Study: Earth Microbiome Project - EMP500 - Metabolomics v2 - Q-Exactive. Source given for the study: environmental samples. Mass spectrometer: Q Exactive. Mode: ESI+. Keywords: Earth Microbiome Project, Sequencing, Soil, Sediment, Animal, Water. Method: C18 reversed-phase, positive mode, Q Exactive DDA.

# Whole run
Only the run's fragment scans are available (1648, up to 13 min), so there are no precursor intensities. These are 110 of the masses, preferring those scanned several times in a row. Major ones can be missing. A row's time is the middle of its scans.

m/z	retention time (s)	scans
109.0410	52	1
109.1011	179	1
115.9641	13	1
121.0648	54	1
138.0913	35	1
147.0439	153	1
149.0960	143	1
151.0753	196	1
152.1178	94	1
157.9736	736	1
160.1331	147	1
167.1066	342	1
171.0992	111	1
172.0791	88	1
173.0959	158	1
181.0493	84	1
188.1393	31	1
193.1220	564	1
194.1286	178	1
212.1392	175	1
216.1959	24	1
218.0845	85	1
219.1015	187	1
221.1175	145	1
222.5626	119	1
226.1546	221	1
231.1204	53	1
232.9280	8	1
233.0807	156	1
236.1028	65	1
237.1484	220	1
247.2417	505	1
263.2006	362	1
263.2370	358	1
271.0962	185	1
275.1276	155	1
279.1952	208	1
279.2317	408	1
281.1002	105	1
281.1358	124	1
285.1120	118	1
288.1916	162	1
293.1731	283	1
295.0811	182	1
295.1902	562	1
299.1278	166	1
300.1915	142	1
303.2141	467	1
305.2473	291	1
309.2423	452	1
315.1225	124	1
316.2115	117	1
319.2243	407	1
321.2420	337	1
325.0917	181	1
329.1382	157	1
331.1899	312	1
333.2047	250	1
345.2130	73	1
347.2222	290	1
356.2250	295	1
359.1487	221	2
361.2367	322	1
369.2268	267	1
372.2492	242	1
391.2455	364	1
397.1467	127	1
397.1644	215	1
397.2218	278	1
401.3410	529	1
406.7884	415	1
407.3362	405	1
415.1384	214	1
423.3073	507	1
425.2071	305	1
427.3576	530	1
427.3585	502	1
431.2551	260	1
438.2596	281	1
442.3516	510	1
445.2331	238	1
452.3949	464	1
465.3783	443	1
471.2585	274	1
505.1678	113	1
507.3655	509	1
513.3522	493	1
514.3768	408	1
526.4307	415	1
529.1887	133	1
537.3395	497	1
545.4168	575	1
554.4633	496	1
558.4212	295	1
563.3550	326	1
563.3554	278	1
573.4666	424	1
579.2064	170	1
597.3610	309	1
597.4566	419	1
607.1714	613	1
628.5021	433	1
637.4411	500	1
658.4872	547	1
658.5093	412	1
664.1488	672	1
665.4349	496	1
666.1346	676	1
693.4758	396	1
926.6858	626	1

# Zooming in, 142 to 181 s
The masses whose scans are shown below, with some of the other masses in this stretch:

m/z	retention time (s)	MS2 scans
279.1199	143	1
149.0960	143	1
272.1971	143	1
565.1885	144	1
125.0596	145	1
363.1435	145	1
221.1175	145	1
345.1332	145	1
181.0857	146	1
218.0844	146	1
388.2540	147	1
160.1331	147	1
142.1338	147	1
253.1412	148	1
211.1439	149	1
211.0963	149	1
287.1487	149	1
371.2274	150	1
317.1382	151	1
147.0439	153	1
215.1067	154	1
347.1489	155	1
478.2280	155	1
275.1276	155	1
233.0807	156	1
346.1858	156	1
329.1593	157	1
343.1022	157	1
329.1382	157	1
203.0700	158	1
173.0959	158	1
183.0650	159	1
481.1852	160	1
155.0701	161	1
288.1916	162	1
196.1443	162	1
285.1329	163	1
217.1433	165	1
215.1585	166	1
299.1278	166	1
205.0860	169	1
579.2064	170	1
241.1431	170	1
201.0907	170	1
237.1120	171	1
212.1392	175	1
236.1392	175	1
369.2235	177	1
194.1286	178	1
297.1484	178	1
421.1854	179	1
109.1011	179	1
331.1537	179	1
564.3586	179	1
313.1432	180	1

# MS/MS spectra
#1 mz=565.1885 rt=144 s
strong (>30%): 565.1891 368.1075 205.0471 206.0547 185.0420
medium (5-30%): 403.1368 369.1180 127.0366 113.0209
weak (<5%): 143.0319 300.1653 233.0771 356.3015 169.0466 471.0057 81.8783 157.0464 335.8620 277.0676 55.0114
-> Likely formula C25H34O13 ([M+Na]+, ion C25H34NaO13+). Estimated probability 0.95.
Annotated peaks:
- 565.1891: precursor
- 403.1368: C19H24NaO8+
- 369.1180: C17H21O9+
- 368.1075: C15H21NaO9+•
- 277.0676: C12H14NaO6+
- 206.0547: C9H11NaO4+•
- 205.0471: C9H10NaO4+
- 185.0420: C6H10NaO5+
- 169.0466: C6H10NaO4+
- 157.0464: C5H10NaO4+
- 143.0319: C4H8NaO4+
- 127.0366: C4H8NaO3+
- 113.0209: C3H6NaO3+
Structure candidates for C25H34O13 [M+Na]+, most likely first:
- 0.13 COc1cc(C(O)C(CO)Oc2c(O)cc(CCCO)cc2OC2OC(CO)C(O)C(O)C2O)ccc1O
- 0.87 none of these

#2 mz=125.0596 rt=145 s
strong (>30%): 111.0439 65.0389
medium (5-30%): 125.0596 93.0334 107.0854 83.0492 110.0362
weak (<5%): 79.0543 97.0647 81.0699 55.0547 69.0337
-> The ion is C7H9O2+. Estimated probability 1.00.
Annotated peaks:
- 125.0596: precursor
- 111.0439: C6H7O2+ (loss of CH2)
- 97.0647: C6H9O+ (loss of CO)
- 93.0334: C6H5O+ (loss of CH4O)
- 83.0492: C5H7O+ (loss of C2H2O)
- 79.0543: C6H7+ (loss of CH2O2)
- 65.0389: C5H5+ (loss of C2H4O2)

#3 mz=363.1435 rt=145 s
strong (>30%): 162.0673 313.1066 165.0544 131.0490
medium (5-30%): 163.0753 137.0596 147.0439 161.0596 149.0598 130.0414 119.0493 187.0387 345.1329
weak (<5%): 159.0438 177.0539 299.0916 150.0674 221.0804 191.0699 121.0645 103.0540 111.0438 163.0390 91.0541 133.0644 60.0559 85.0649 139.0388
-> The ion is C19H23O7+. Estimated probability 1.00.
Annotated peaks:
- 345.1329: C19H21O6+ (loss of H2O)
- 313.1066: C18H17O5+
- 187.0387: C11H7O3+
- 165.0544: C9H9O3+
- 163.0753: C10H11O2+
- 162.0673: C10H10O2+•
- 161.0596: C10H9O2+
- 159.0438: C10H7O2+
- 149.0598: C9H9O2+
- 147.0439: C9H7O2+
- 137.0596: C8H9O2+
- 131.0490: C9H7O+
- 119.0493: C8H7O+

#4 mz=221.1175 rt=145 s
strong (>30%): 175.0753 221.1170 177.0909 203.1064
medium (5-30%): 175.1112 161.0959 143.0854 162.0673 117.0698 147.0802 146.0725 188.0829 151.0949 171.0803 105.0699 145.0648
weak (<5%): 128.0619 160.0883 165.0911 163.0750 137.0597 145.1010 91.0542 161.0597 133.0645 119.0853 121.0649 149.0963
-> The ion is C13H17O3+. Estimated probability 1.00.
Annotated peaks:
- 221.1170: precursor
- 203.1064: C13H15O2+ (loss of H2O)
- 177.0909: C11H13O2+ (loss of C2H4O)
- 175.1112: C12H15O+ (loss of CH2O2)
- 175.0753: C11H11O2+ (loss of C2H6O)
- 171.0803: C12H11O+
- 165.0911: C10H13O2+ (loss of C3H4O)
- 161.0959: C11H13O+ (loss of C2H4O2)
- 147.0802: C10H11O+ (loss of C3H6O2)
- 145.0648: C10H9O+ (loss of C3H8O2)
- 143.0854: C11H11+ (loss of C2H6O3)
- 117.0698: C9H9+
- 105.0699: C8H9+

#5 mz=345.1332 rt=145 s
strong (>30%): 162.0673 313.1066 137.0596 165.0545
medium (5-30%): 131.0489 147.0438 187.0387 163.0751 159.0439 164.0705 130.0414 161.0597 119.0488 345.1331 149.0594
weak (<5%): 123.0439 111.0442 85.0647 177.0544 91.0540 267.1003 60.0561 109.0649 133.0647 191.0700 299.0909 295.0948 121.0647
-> Likely formula C19H20O6 ([M+H]+, ion C19H21O6+). Estimated probability 0.82.
Annotated peaks:
- 345.1331: precursor
- 313.1066: C18H17O5+ (loss of CH4O)
- 187.0387: C11H7O3+
- 165.0545: C9H9O3+
- 163.0751: C10H11O2+
- 162.0673: C10H10O2+•
- 161.0597: C10H9O2+
- 159.0439: C10H7O2+
- 149.0594: C9H9O2+
- 147.0438: C9H7O2+
- 137.0596: C8H9O2+
- 131.0489: C9H7O+
- 130.0414: C9H6O+•
- 123.0439: C7H7O2+
- 119.0488: C8H7O+
- 111.0442: C6H7O2+
- 85.0647: C5H9O+

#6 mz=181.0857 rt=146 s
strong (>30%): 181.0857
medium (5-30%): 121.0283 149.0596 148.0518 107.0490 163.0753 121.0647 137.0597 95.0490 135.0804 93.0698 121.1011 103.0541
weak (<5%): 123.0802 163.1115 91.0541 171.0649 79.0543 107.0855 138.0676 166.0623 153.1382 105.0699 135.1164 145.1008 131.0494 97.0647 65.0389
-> The ion is C10H13O3+. Estimated probability 1.00.
Annotated peaks:
- 181.0857: precursor
- 166.0623: C9H10O3+•
- 163.0753: C10H11O2+ (loss of H2O)
- 149.0596: C9H9O2+ (loss of CH4O)
- 148.0518: C9H8O2+•
- 138.0676: C8H10O2+•
- 137.0597: C8H9O2+ (loss of C2H4O)
- 135.0804: C9H11O+ (loss of CH2O2)
- 131.0494: C9H7O+
- 123.0802: C8H11O+ (loss of C2H2O2)
- 121.0647: C8H9O+ (loss of C2H4O2)
- 121.0283: C7H5O2+ (loss of C3H8O)
- 107.0855: C8H11+ (loss of C2H2O3)
- 107.0490: C7H7O+ (loss of C3H6O2)
- 105.0699: C8H9+ (loss of C2H4O3)
- 103.0541: C8H7+ (loss of C2H6O3)
- 97.0647: C6H9O+ (loss of C4H4O2)
- 95.0490: C6H7O+ (loss of C4H6O2)
- 93.0698: C7H9+ (loss of C3H4O3)
- 91.0541: C7H7+ (loss of C3H6O3)
- 79.0543: C6H7+
- 65.0389: C5H5+

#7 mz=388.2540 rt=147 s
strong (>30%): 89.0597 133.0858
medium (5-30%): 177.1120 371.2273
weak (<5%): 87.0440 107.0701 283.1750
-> C16H34O9, seen as [M+NH4]+; assigned to Octaethylene glycol, OCCOCCOCCOCCOCCOCCOCCOCCO. Estimated probability 0.90.
Annotated peaks:
- 371.2273: C16H35O9+ (loss of NH3)
- 177.1120: C8H17O4+ (piece *CCOCCOCCOCCO)
- 133.0858: C6H13O3+ (piece *CCOCCOCCO)
- 89.0597: C4H9O2+ (piece *CCOCCO)
Structure candidates for C16H34O9 [M+NH4]+, most likely first:
- 0.90 Octaethylene glycol, OCCOCCOCCOCCOCCOCCOCCOCCO
- 0.10 none of these

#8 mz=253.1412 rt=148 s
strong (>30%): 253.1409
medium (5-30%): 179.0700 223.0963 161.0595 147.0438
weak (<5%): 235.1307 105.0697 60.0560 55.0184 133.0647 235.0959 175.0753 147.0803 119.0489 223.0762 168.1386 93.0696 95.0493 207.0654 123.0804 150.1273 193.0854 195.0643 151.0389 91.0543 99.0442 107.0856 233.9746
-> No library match. Formula: undetermined. Losses from the precursor: H2O to 235.1307. Fragments with one fitting formula: 150.1273 C10H16N+, 99.0442 C5H7O2+.

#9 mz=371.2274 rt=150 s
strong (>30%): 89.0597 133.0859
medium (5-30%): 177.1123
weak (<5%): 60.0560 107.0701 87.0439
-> Appears at about the same time as scan 7, and the two masses fit one molecule, C16H34O9, as [M+NH4]+ there and [M+H]+ here. C16H34O9, seen as [M+H]+; assigned to Octaethylene glycol, OCCOCCOCCOCCOCCOCCOCCOCCO. Estimated probability 0.92.
Annotated peaks:
- 177.1123: C8H17O4+ (piece *CCOCCOCCOCCO)
- 133.0859: C6H13O3+ (piece *CCOCCOCCO)
- 89.0597: C4H9O2+ (piece *CCOCCO)
Structure candidates for C16H34O9 [M+H]+, most likely first:
- 0.92 Octaethylene glycol, OCCOCCOCCOCCOCCOCCOCCOCCO
- 0.08 none of these

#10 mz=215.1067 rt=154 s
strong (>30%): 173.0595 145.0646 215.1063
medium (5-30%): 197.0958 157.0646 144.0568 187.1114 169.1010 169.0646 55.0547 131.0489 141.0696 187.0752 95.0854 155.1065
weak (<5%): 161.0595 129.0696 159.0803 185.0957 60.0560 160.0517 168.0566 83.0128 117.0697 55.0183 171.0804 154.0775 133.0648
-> The ion is C14H15O2+. Estimated probability 0.99.
Annotated peaks:
- 215.1063: precursor
- 197.0958: C14H13O+ (loss of H2O)
- 187.1114: C13H15O+ (loss of CO)
- 187.0752: C12H11O2+ (loss of C2H4)
- 173.0595: C11H9O2+ (loss of C3H6)
- 169.1010: C13H13+ (loss of CH2O2)
- 169.0646: C12H9O+ (loss of C2H6O)
- 161.0595: C10H9O2+ (loss of C4H6)
- 157.0646: C11H9O+ (loss of C3H6O)
- 145.0646: C10H9O+ (loss of C4H6O)
- 144.0568: C10H8O+•
- 141.0696: C11H9+ (loss of C3H6O2)
- 131.0489: C9H7O+ (loss of C5H8O)
- 129.0696: C10H9+ (loss of C4H6O2)
- 95.0854: C7H11+
- 55.0547: C4H7+

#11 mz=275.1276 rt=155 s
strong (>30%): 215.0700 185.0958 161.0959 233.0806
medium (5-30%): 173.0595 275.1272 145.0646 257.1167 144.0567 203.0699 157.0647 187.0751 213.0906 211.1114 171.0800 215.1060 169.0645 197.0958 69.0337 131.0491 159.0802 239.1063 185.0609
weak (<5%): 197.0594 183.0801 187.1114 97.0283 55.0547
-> The ion is C16H19O4+. Estimated probability 0.99.
Annotated peaks:
- 275.1272: precursor
- 257.1167: C16H17O3+ (loss of H2O)
- 239.1063: C16H15O2+ (loss of 2 H2O)
- 233.0806: C13H13O4+ (loss of C3H6)
- 215.1060: C14H15O2+ (loss of C2H4O2)
- 215.0700: C13H11O3+ (loss of C3H8O)
- 213.0906: C14H13O2+ (loss of C2H6O2)
- 211.1114: C15H15O+ (loss of CH2O2 + H2O)
- 203.0699: C12H11O3+ (loss of C4H8O)
- 197.0958: C14H13O+ (loss of C2H6O3)
- 197.0594: C13H9O2+
- 187.1114: C13H15O+ (loss of C3H4O3)
- 187.0751: C12H11O2+ (loss of C4H8O2)
- 185.0958: C13H13O+ (loss of C3H6O3)
- 183.0801: C13H11O+ (loss of C3H8O3)
- 173.0595: C11H9O2+
- 171.0800: C12H11O+
- 169.0645: C12H9O+
- 161.0959: C11H13O+
- 159.0802: C11H11O+
- 157.0647: C11H9O+
- 145.0646: C10H9O+
- 144.0567: C10H8O+•
- 131.0491: C9H7O+
- 69.0337: C4H5O+

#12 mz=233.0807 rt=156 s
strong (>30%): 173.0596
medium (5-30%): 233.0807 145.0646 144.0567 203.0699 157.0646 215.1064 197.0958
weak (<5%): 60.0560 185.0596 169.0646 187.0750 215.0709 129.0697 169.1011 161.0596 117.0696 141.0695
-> The ion is C13H13O4+. Estimated probability 1.00.
Annotated peaks:
- 233.0807: precursor
- 203.0699: C12H11O3+ (loss of CH2O)
- 173.0596: C11H9O2+ (loss of C2H4O2)
- 157.0646: C11H9O+ (loss of C2H4O3)
- 145.0646: C10H9O+ (loss of C3H4O3)
- 144.0567: C10H8O+•

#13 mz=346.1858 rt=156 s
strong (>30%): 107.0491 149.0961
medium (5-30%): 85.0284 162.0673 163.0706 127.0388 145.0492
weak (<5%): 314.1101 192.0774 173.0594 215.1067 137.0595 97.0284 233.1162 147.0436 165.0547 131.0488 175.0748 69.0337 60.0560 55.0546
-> Tentatively Rhododendrin, CC(CCc1ccc(O)cc1)OC1OC(CO)C(O)C(O)C1O or a related isomer (C16H24O7, [M+NH4]+). Estimated probability 0.68. Likely class: Fatty Acyls.
Annotated peaks:
- 173.0594: C11H9O2+
- 149.0961: C10H13O+
- 145.0492: C6H9O4+
- 127.0388: C6H7O3+
- 107.0491: C7H7O+
- 85.0284: C4H5O2+

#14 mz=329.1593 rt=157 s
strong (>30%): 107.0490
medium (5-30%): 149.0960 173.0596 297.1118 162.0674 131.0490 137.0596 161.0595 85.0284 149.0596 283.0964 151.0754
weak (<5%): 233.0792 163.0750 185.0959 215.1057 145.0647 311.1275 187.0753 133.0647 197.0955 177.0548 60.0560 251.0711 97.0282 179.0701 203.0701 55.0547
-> Appears at about the same time as scan 13, and the two masses fit one molecule, C16H24O7, as [M+NH4]+ there and [M+H]+ here. The ion is then C16H25O7+.
Annotated peaks:
- 215.1057: C14H15O2+
- 185.0959: C13H13O+
- 173.0596: C11H9O2+
- 163.0750: C10H11O2+
- 162.0674: C10H10O2+•
- 161.0595: C10H9O2+
- 151.0754: C9H11O2+
- 149.0960: C10H13O+
- 149.0596: C9H9O2+
- 145.0647: C10H9O+
- 137.0596: C8H9O2+
- 131.0490: C9H7O+
- 107.0490: C7H7O+
- 85.0284: C4H5O2+
Structure candidates for C16H24O7 [M+H]+, most likely first:
- 0.37 Rhododendrin, CC(CCc1ccc(O)cc1)OC1OC(CO)C(O)C(O)C1O
- 0.10 CC(O)CCc1ccc(OC2OC(CO)C(O)C(O)C2O)cc1
- 0.03 CC(CCc1ccc(O)cc1)OC1C(O)OC(CO)C(O)C1O
- 0.50 none of these

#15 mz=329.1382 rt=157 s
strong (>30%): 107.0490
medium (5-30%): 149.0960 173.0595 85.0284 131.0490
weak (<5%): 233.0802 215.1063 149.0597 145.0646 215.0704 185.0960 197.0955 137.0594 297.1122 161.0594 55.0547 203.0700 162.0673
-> The ion is C19H21O5+. Estimated probability 0.98.
Annotated peaks:
- 233.0802: C13H13O4+ (loss of C6H8O)
- 215.1063: C14H15O2+
- 173.0595: C11H9O2+
- 149.0960: C10H13O+
- 149.0597: C9H9O2+
- 145.0646: C10H9O+
- 131.0490: C9H7O+
- 107.0490: C7H7O+
- 85.0284: C4H5O2+

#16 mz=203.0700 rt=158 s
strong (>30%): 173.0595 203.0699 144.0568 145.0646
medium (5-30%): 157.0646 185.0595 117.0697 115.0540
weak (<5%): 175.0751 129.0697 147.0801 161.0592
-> Level 3: related to the [M+H]+ ion of 3-Phenoxyphenol, Oc1cccc(Oc2ccccc2)c1, with +O (+15.9949 Da). That gives C12H10O3 ([M+H]+). Suggests an extra oxygen (hydroxylated or oxidized form). The formula is firmer than the structure.
Annotated peaks:
- 203.0699: precursor
- 185.0595: C12H9O2+ (loss of H2O)
- 175.0751: C11H11O2+ (loss of CO)
- 173.0595: C11H9O2+ (loss of CH2O)
- 161.0592: C10H9O2+ (loss of C2H2O)
- 157.0646: C11H9O+ (loss of CH2O2)
- 147.0801: C10H11O+ (loss of C2O2)
- 145.0646: C10H9O+ (loss of C2H2O2)
- 144.0568: C10H8O+•
- 129.0697: C10H9+ (loss of C2H2O3)
- 115.0540: C9H7+ (loss of C3H4O3)

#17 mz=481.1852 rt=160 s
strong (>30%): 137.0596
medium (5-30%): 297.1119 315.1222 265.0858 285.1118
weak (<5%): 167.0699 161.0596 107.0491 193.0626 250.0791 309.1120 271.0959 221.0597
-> Ion formula probably C27H29O8+. Estimated probability 0.86.
Annotated peaks:
- 315.1222: C18H19O5+
- 297.1119: C18H17O4+
- 285.1118: C17H17O4+
- 265.0858: C17H13O3+
- 137.0596: C8H9O2+

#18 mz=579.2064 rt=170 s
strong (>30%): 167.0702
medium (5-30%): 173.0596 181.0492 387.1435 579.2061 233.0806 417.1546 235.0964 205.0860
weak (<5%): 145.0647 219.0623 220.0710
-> The ion is C28H35O13+. Estimated probability 1.00.
Annotated peaks:
- 579.2061: precursor
- 417.1546: C22H25O8+
- 387.1435: C21H23O7+
- 235.0964: C13H15O4+
- 233.0806: C13H13O4+
- 205.0860: C12H13O3+
- 181.0492: C9H9O4+
- 173.0596: C11H9O2+
- 167.0702: C9H11O3+

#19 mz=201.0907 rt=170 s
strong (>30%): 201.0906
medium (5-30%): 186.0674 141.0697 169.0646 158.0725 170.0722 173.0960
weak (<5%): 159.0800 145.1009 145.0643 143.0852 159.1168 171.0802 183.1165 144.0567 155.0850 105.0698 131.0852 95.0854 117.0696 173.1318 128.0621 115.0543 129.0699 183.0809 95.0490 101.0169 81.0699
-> The ion is C13H13O2+. Possibly formed in the source. Estimated probability 1.00.
Annotated peaks:
- 201.0906: precursor
- 186.0674: C12H10O2+•
- 183.0809: C13H11O+ (loss of H2O)
- 173.0960: C12H13O+ (loss of CO)
- 171.0802: C12H11O+ (loss of CH2O)
- 170.0722: C12H10O+•
- 169.0646: C12H9O+ (loss of CH4O)
- 159.0800: C11H11O+ (loss of C2H2O)
- 158.0725: C11H10O+•
- 155.0850: C12H11+ (loss of CH2O2)
- 145.1009: C11H13+ (loss of C2O2)
- 145.0643: C10H9O+ (loss of C3H4O)
- 143.0852: C11H11+ (loss of C2H2O2)
- 141.0697: C11H9+ (loss of C2H4O2)
- 131.0852: C10H11+ (loss of C3H2O2)
- 129.0699: C10H9+ (loss of C3H4O2)
- 117.0696: C9H9+ (loss of C4H4O2)
- 115.0543: C9H7+ (loss of C4H6O2)
- 105.0698: C8H9+ (loss of C5H4O2)
- 95.0490: C6H7O+

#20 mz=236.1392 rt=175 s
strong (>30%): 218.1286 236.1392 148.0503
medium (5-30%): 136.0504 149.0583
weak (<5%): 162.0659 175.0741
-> The ion is C12H18N3O2+. Estimated probability 1.00.
Annotated peaks:
- 236.1392: precursor
- 218.1286: C12H16N3O+ (loss of H2O)
- 148.0503: C7H6N3O+ (loss of C5H12O)
- 136.0504: C6H6N3O+

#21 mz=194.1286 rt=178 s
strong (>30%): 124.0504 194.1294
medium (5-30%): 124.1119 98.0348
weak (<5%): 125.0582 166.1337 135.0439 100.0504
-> The ion is C10H16N3O+. Estimated probability 0.97.
Annotated peaks:
- 194.1294: precursor
- 124.1119: C8H14N+ (loss of C2H2N2O)
- 124.0504: C5H6N3O+ (loss of C5H10)
- 98.0348: C3H4N3O+ (loss of C7H12)

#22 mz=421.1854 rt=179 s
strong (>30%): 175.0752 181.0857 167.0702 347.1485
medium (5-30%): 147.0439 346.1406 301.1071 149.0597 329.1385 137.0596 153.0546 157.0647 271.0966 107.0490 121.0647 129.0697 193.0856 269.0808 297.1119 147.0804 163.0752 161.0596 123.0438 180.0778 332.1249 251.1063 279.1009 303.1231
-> Likely formula C22H28O8 ([M+H]+, ion C22H29O8+). Estimated probability 0.84.
Annotated peaks:
- 347.1485: C19H23O6+ (loss of C3H6O2)
- 346.1406: C19H22O6+•
- 329.1385: C19H21O5+ (loss of C3H8O3)
- 303.1231: C17H19O5+
- 301.1071: C17H17O5+
- 271.0966: C16H15O4+
- 193.0856: C11H13O3+
- 181.0857: C10H13O3+
- 175.0752: C11H11O2+
- 167.0702: C9H11O3+
- 163.0752: C10H11O2+
- 161.0596: C10H9O2+
- 157.0647: C11H9O+
- 153.0546: C8H9O3+
- 149.0597: C9H9O2+
- 147.0804: C10H11O+
- 147.0439: C9H7O2+
- 137.0596: C8H9O2+
- 129.0697: C10H9+
- 123.0438: C7H7O2+
- 121.0647: C8H9O+
- 107.0490: C7H7O+

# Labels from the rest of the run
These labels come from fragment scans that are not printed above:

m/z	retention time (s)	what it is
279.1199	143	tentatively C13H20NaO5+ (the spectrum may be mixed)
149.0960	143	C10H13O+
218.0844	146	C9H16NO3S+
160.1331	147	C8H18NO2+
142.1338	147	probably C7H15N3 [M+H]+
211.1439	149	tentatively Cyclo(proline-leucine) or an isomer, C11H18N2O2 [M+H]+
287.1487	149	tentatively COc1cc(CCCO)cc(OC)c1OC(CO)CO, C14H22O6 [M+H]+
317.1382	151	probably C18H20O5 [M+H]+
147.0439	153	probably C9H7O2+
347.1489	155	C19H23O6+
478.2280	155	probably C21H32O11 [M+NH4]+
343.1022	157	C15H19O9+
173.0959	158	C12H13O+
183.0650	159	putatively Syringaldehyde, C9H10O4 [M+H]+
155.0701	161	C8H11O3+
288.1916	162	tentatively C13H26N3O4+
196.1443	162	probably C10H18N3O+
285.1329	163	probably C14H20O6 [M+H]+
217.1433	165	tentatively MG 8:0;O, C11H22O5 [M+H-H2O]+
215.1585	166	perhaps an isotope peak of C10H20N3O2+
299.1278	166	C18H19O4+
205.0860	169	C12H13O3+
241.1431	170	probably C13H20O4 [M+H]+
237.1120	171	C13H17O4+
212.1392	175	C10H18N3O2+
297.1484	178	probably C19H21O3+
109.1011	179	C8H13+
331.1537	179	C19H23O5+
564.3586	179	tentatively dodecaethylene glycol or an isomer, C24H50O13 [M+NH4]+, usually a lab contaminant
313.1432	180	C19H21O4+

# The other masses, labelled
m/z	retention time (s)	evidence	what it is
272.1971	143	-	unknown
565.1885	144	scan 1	probably C25H34O13 [M+Na]+
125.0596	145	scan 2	C7H9O2+
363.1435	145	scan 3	C19H23O7+
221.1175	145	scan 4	C13H17O3+
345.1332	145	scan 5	probably C19H20O6 [M+H]+
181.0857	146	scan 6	C10H13O3+
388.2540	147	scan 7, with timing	probably [M+NH4]+ of the molecule that gives 371.2274 (Octaethylene glycol), usually a lab contaminant
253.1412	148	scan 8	unknown
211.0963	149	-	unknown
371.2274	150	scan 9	Octaethylene glycol, C16H34O9 [M+H]+, usually a lab contaminant
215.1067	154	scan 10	C14H15O2+
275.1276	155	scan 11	C16H19O4+
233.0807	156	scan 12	C13H13O4+
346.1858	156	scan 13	tentatively Rhododendrin or an isomer, C16H24O7 [M+NH4]+
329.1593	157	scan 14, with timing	probably [M+H]+ of the molecule that gives 346.1858 (tentatively Rhododendrin or an isomer)
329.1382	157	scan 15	C19H21O5+
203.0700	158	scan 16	probably C12H10O3 [M+H]+
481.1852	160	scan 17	tentatively C27H29O8+
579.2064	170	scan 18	C28H35O13+
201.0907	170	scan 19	C13H13O2+
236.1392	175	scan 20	C12H18N3O2+
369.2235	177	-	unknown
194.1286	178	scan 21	C10H16N3O+
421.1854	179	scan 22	probably C22H28O8 [M+H]+

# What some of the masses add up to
- At 150 s, 2 masses probably come from one molecule, Octaethylene glycol (C16H34O9), usually a lab contaminant: 371.2274 [M+H]+ and 388.2540 [M+NH4]+.
- At 156 s, 2 masses probably come from one molecule, tentatively Rhododendrin or an isomer (C16H24O7): 346.1858 [M+NH4]+ and 329.1593 [M+H]+.